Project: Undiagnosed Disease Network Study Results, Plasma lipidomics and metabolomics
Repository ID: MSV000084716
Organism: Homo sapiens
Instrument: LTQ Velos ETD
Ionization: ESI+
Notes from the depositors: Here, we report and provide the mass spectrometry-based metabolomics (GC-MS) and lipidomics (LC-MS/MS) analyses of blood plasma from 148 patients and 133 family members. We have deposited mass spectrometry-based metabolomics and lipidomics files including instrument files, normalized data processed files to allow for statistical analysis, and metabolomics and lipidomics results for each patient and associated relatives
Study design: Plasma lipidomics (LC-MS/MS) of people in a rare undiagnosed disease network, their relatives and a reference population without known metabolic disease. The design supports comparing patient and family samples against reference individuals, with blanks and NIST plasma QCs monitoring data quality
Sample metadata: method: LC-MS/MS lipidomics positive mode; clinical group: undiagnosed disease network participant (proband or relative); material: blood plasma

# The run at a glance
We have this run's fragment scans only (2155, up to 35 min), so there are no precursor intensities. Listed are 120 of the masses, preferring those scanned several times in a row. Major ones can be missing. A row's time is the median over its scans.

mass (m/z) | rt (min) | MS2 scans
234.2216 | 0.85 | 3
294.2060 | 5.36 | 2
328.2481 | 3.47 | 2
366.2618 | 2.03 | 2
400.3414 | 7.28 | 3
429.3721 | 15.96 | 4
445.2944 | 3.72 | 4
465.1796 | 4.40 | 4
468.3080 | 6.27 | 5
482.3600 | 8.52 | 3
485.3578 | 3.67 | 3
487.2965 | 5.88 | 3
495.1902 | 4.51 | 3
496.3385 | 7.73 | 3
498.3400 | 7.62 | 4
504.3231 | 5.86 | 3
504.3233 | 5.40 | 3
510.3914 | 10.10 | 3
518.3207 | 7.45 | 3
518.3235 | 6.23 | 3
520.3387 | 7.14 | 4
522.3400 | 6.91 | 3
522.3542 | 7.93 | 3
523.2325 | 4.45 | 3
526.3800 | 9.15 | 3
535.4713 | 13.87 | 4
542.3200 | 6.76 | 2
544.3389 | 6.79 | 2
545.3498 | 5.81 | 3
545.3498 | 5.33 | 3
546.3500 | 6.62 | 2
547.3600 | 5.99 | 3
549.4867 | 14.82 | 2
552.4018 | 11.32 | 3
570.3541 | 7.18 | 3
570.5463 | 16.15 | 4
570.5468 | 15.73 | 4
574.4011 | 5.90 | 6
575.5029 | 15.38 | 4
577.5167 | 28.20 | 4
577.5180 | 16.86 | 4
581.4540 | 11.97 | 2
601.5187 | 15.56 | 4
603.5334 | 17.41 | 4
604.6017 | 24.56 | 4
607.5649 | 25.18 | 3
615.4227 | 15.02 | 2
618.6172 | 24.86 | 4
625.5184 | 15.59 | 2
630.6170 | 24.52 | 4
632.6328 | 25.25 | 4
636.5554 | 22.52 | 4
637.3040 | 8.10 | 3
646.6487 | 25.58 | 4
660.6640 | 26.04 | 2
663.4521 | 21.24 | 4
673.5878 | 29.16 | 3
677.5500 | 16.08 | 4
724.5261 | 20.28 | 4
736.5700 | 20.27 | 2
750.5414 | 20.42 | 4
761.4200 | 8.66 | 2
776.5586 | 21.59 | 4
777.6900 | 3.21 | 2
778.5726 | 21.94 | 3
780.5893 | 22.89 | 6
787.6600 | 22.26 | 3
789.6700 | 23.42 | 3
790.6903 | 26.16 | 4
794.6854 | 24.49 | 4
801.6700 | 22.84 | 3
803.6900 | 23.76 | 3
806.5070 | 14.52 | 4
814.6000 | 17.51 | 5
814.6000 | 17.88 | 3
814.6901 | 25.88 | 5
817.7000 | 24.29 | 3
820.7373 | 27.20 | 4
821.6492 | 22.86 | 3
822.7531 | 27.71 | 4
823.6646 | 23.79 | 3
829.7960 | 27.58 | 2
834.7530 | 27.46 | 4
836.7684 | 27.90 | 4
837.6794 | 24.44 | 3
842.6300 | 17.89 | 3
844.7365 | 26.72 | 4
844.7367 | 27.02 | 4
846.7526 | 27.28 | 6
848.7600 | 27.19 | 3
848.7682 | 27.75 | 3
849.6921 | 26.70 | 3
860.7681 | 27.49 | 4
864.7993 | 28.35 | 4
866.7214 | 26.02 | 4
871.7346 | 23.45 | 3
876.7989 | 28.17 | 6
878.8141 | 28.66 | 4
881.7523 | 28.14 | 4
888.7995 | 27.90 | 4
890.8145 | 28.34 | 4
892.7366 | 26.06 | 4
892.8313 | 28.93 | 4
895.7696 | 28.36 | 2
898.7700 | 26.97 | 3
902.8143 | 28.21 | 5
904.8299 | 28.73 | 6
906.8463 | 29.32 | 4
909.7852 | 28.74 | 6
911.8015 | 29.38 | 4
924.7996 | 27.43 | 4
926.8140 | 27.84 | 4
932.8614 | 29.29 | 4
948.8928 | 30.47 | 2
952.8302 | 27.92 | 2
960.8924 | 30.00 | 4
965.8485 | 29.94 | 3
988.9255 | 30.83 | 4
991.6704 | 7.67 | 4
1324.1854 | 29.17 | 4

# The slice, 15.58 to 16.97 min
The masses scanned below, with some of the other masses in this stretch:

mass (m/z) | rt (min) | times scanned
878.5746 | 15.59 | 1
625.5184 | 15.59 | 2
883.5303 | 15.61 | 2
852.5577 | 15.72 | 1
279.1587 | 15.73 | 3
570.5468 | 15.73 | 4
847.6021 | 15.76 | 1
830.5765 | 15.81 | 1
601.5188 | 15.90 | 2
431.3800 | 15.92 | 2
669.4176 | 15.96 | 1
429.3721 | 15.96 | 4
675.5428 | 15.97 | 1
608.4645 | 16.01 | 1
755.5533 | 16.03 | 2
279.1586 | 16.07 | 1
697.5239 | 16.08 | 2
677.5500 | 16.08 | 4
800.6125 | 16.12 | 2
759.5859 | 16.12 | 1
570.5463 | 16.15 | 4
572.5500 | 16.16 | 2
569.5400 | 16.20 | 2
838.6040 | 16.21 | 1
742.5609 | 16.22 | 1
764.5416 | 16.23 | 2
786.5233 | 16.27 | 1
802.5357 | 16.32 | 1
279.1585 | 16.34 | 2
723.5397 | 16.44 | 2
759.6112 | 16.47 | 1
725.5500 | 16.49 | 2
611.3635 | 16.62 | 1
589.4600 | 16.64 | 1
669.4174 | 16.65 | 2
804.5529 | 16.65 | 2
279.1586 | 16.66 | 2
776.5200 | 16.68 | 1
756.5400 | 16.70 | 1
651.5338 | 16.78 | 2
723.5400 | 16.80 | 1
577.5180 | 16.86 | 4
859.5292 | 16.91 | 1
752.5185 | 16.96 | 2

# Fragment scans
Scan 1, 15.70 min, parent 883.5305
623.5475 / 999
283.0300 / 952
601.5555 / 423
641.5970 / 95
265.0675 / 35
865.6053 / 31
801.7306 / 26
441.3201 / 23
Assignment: Ion formula probably C47H80O13P+. This scan alone may not settle the call.

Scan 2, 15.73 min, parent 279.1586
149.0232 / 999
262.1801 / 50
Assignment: C16H23O4+; most likely C16H22O4 as [M+H]+. No structure assigned. Likely class: Benzene and substituted derivatives.
Peaks: m/z 149.0232 C8H5O3+
Chance of each structure for C16H22O4 [M+H]+: Dibutyl phthalate, CCCCOC(=O)c1ccccc1C(=O)OCCCC (0.27) | Diisobutyl phthalate, CC(C)COC(=O)c1ccccc1C(=O)OCC(C)C (0.08) | Octyl hydrogen phthalate, CCCCCCCCOC(=O)c1ccccc1C(=O)O (0.06) | MEHP, CCCCC(CC)COC(=O)c1ccccc1C(=O)O (0.05) | other (0.54)

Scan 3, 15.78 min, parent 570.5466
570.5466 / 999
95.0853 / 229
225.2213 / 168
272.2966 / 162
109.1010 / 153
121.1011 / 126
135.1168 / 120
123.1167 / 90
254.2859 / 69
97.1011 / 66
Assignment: By mass alone: 135.1168 C10H15+, 123.1167 C9H15+, 121.1011 C9H13+, 109.1010 C8H13+, 97.1011 C7H13+, 95.0853 C7H11+.

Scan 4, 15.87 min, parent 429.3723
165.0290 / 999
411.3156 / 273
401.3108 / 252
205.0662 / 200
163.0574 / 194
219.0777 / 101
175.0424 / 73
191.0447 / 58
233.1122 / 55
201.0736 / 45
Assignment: The ion is C29H49O2+. This scan alone may not settle the call. Some main peaks are unassigned, so the spectrum may be mixed.

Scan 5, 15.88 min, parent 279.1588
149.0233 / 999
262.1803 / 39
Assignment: C16H23O4+; most likely C16H22O4 as [M+H]+. No structure assigned. Likely class: Benzene and substituted derivatives.
Peaks: m/z 149.0233 C8H5O3+

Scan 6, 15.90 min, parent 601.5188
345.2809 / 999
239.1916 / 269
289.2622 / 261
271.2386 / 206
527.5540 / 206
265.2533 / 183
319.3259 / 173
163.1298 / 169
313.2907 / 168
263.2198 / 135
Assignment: The ion is C39H69O4+. This scan alone may not settle the call.

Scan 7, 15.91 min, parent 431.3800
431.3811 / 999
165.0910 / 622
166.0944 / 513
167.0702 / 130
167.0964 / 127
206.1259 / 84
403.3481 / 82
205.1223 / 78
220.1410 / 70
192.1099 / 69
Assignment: Not annotated.

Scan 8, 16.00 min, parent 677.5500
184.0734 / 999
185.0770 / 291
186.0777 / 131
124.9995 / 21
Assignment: Ion formula probably C37H76N2O6P+. The selected precursor is its M+2 isotope peak.

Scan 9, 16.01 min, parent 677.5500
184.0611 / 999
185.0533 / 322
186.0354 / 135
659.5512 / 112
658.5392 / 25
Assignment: Ion formula probably C37H76N2O6P+. The selected precursor is its M+2 isotope peak.

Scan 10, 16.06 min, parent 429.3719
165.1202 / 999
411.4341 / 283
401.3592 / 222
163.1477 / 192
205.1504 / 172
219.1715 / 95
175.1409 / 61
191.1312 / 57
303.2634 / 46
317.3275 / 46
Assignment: Ion formula probably C29H49O2+. This scan alone may not settle the call. Some main peaks are unassigned, so the spectrum may be mixed.

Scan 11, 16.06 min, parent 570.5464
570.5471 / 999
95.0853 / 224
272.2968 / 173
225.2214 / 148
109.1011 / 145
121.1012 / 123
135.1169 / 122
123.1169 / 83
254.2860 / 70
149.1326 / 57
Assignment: By mass alone: 149.1326 C11H17+, 135.1169 C10H15+, 123.1169 C9H15+, 121.1012 C9H13+, 109.1011 C8H13+, 95.0853 C7H11+.

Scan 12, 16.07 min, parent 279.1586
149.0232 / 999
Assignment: C16H23O4+; most likely C16H22O4 as [M+H]+. No structure assigned. Likely class: Benzene and substituted derivatives.
Peaks: m/z 149.0232 C8H5O3+
Chance of each structure for C16H22O4 [M+H]+: Dibutyl phthalate, CCCCOC(=O)c1ccccc1C(=O)OCCCC (0.29) | Diisobutyl phthalate, CC(C)COC(=O)c1ccccc1C(=O)OCC(C)C (0.09) | Octyl hydrogen phthalate, CCCCCCCCOC(=O)c1ccccc1C(=O)O (0.06) | other (0.56)

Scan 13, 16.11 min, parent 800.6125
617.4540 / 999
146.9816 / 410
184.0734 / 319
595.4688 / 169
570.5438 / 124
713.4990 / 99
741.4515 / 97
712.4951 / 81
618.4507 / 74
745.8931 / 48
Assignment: C45H87NO8P+; most likely C45H86NO8P as [M+H]+. No structure assigned. This scan alone may not settle the call.
Peaks: m/z 184.0734 C5H15NO4P+ | m/z 570.5438 C35H72NO4+ | m/z 595.4688 C32H68O7P+ | m/z 617.4540 C34H66O7P+ | m/z 618.4507 C33H65NO7P+

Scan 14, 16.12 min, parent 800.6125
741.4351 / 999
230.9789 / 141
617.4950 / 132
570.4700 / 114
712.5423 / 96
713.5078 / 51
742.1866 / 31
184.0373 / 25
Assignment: Ion formula probably C45H87NO8P+. This scan alone may not settle the call. Some main peaks are unassigned, so the spectrum may be mixed.

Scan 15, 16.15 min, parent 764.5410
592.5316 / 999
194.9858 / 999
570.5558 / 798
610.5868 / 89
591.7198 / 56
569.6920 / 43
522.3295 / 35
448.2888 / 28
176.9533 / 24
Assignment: Ion formula probably C40H79NO10P+. This scan alone may not settle the call.
Peaks: m/z 592.5316 C37H70NO4+

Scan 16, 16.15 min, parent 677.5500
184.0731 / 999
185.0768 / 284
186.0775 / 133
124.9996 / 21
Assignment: Ion formula probably C37H76N2O6P+. The selected precursor is its M+2 isotope peak.

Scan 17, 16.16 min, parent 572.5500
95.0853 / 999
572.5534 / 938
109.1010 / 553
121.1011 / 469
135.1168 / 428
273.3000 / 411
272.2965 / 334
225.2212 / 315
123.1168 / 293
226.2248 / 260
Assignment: By mass alone: 135.1168 C10H15+, 123.1168 C9H15+, 121.1011 C9H13+, 109.1010 C8H13+, 95.0853 C7H11+.

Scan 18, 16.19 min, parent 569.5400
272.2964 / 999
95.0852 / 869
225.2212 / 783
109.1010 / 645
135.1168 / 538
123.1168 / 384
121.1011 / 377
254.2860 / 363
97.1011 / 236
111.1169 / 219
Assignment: By mass alone: 135.1168 C10H15+, 123.1168 C9H15+, 121.1011 C9H13+, 111.1169 C8H15+, 109.1010 C8H13+, 97.1011 C7H13+, 95.0852 C7H11+.

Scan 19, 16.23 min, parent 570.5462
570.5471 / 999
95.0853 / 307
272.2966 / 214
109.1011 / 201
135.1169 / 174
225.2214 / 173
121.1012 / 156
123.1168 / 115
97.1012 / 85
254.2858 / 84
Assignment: By mass alone: 135.1169 C10H15+, 123.1168 C9H15+, 121.1012 C9H13+, 109.1011 C8H13+, 97.1012 C7H13+, 95.0853 C7H11+.

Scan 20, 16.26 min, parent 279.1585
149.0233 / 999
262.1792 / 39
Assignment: C16H23O4+; most likely C16H22O4 as [M+H]+. No structure assigned. Likely class: Benzene and substituted derivatives.
Peaks: m/z 149.0233 C8H5O3+
Chance of each structure for C16H22O4 [M+H]+: Dibutyl phthalate, CCCCOC(=O)c1ccccc1C(=O)OCCCC (0.29) | Diisobutyl phthalate, CC(C)COC(=O)c1ccccc1C(=O)OCC(C)C (0.08) | Octyl hydrogen phthalate, CCCCCCCCOC(=O)c1ccccc1C(=O)O (0.06) | MEHP, CCCCC(CC)COC(=O)c1ccccc1C(=O)O (0.06) | other (0.51)

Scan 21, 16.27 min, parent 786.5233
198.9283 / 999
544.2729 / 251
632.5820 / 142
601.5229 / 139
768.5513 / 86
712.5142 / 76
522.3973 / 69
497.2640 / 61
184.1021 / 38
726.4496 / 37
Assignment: Ion formula probably C40H78NNaO10P+. Another ion of the same compound would help confirm this.
Peaks: m/z 198.9283 C2O9P+ | m/z 497.2640 C24H43NaO7P+ | m/z 632.5820 C37H78NO6+ | m/z 712.5142 C36H75NO10P+ (C4H3Na lost)

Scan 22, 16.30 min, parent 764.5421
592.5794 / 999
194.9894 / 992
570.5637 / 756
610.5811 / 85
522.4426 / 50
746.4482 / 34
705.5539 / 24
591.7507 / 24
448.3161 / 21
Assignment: Ion formula probably C40H79NO10P+.

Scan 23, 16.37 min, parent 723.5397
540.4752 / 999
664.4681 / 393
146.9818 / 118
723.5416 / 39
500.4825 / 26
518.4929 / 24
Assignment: A weak lead: SM 34:2;O2, C39H77N2O6P, [M+Na]+.
Peaks: m/z 146.9818 C2H5NaO4P+ | m/z 664.4681 C36H68NNaO6P+ (C3H9N lost) | m/z 723.5416 precursor

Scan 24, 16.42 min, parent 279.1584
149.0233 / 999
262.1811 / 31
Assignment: C16H23O4+; most likely C16H22O4 as [M+H]+. No structure assigned. Likely class: Benzene and substituted derivatives.
Peaks: m/z 149.0233 C8H5O3+
Chance of each structure for C16H22O4 [M+H]+: Dibutyl phthalate, CCCCOC(=O)c1ccccc1C(=O)OCCCC (0.27) | Diisobutyl phthalate, CC(C)COC(=O)c1ccccc1C(=O)OCC(C)C (0.07) | Octyl hydrogen phthalate, CCCCCCCCOC(=O)c1ccccc1C(=O)O (0.07) | other (0.59)

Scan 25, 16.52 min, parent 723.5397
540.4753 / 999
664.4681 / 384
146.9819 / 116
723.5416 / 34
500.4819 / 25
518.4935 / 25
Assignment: A weak lead: SM 34:2;O2, C39H77N2O6P, [M+Na]+.
Peaks: m/z 146.9819 C2H5NaO4P+ | m/z 664.4681 C36H68NNaO6P+ (C3H9N lost) | m/z 723.5416 precursor

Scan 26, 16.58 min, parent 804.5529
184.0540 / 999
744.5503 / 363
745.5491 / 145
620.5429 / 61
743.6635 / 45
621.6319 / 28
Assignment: Ion formula probably C46H79NO8P+. This scan alone may not settle the call.

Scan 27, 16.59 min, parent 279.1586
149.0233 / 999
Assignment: C16H23O4+; most likely C16H22O4 as [M+H]+. No structure assigned. Likely class: Benzene and substituted derivatives.
Peaks: m/z 149.0233 C8H5O3+
Chance of each structure for C16H22O4 [M+H]+: Dibutyl phthalate, CCCCOC(=O)c1ccccc1C(=O)OCCCC (0.27) | Diisobutyl phthalate, CC(C)COC(=O)c1ccccc1C(=O)OCC(C)C (0.08) | Octyl hydrogen phthalate, CCCCCCCCOC(=O)c1ccccc1C(=O)O (0.07) | other (0.58)

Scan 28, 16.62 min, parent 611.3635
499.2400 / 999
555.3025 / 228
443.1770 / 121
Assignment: Ion formula probably C40H52O3P+. Likely class: Benzene and substituted derivatives.
Peaks: m/z 443.1770 C28H28O3P+ | m/z 499.2400 C32H36O3P+ | m/z 555.3025 C36H44O3P+ (C4H8 lost)
Chance of each structure for C40H51O3P [M+H]+: CC(C)(C)c1ccc(OP(Oc2ccc(-c3ccccc3)cc2)Oc2ccc(C(C)(C)C)cc2C(C)(C)C)c(C(C)(C)C)c1 (in silico) (0.10) | other (0.90)

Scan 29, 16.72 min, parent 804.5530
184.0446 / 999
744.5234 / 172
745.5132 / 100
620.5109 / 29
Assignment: Ion formula probably C46H79NO8P+. This scan alone may not settle the call.

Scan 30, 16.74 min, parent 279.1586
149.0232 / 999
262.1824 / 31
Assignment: C16H23O4+; most likely C16H22O4 as [M+H]+. No structure assigned. Likely class: Benzene and substituted derivatives.
Peaks: m/z 149.0232 C8H5O3+
Chance of each structure for C16H22O4 [M+H]+: Diisobutyl phthalate, CC(C)COC(=O)c1ccccc1C(=O)OCC(C)C (0.29) | Dibutyl phthalate, CCCCOC(=O)c1ccccc1C(=O)OCCCC (0.09) | Octyl hydrogen phthalate, CCCCCCCCOC(=O)c1ccccc1C(=O)O (0.07) | other (0.55)

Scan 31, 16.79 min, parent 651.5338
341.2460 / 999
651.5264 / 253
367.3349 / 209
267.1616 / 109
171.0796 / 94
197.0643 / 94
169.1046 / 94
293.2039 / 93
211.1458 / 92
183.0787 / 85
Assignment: C43H71O4+; most likely C43H72O5 as [M+H-H2O]+. No structure assigned. Likely class: Glycerolipids. This scan alone may not settle the call.
Peaks: m/z 171.0796 C12H11O+ | m/z 341.2460 C23H33O2+ | m/z 367.3349 C27H43+

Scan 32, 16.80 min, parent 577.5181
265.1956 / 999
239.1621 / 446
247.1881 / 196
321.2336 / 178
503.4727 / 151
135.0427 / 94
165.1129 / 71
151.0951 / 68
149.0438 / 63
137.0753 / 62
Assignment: C37H69O4+; most likely C37H70O5 as [M+H-H2O]+. No structure assigned. Likely class: Glycerolipids. This scan alone may not settle the call.
Peaks: m/z 165.1129 C7H17O4+ | m/z 265.1956 C20H25+

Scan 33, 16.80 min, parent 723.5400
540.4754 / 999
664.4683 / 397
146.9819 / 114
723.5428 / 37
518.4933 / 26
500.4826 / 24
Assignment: A weak lead: SM 34:2;O2, C39H77N2O6P, [M+Na]+.
Peaks: m/z 146.9819 C2H5NaO4P+ | m/z 664.4683 C36H68NNaO6P+ (C3H9N lost) | m/z 723.5428 precursor

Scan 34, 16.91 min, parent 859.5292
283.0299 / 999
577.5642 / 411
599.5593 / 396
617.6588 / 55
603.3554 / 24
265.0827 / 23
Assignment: Ion formula probably C43H81NaO13P+. This scan alone may not settle the call.

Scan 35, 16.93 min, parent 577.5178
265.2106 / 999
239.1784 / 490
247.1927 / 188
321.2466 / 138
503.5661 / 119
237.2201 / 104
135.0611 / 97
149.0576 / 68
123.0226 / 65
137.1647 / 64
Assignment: Ion formula probably C37H69O4+.

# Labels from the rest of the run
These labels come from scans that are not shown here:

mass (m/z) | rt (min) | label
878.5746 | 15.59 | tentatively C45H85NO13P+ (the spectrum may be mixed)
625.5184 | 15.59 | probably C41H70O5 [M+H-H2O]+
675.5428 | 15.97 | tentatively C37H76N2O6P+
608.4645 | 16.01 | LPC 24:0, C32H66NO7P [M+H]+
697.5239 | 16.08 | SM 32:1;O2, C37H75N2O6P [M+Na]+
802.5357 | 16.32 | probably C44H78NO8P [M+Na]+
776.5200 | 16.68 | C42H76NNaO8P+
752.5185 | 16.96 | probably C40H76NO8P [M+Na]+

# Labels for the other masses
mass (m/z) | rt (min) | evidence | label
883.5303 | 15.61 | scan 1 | tentatively C47H80O13P+
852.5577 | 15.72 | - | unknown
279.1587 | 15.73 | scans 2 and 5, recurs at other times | probably C16H22O4 [M+H]+ (perhaps background, or a peak's tail)
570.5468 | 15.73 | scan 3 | unknown
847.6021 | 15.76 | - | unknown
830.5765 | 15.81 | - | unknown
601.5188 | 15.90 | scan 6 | probably C39H69O4+
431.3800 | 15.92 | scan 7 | unknown
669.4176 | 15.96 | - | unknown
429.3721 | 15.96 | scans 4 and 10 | probably C29H49O2+ (the spectrum may be mixed)
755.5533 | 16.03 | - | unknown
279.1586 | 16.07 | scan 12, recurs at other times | probably C16H22O4 [M+H]+ (perhaps background, or a peak's tail)
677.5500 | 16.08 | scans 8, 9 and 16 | perhaps an isotope peak of C37H76N2O6P+
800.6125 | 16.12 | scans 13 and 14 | probably C45H86NO8P [M+H]+
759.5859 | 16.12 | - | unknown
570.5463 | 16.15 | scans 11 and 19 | unknown
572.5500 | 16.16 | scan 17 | unknown
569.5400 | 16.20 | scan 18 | unknown
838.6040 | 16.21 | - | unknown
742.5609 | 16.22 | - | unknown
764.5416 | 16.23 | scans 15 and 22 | tentatively C40H79NO10P+
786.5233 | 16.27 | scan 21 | tentatively C40H78NNaO10P+
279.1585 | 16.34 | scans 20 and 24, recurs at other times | probably C16H22O4 [M+H]+ (perhaps background, or a peak's tail)
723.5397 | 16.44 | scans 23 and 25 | tentatively SM 34:2;O2, C39H77N2O6P [M+Na]+
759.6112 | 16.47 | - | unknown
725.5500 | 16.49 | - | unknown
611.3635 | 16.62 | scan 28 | tentatively C40H52O3P+
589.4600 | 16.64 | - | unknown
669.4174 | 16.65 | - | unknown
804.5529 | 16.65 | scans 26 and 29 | tentatively C46H79NO8P+
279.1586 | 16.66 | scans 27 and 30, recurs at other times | probably C16H22O4 [M+H]+ (perhaps background, or a peak's tail)
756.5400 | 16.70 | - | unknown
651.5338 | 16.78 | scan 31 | probably C43H72O5 [M+H-H2O]+
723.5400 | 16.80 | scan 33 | tentatively SM 34:2;O2, C39H77N2O6P [M+Na]+
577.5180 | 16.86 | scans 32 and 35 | probably C37H70O5 [M+H-H2O]+
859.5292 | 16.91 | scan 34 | tentatively C43H81NaO13P+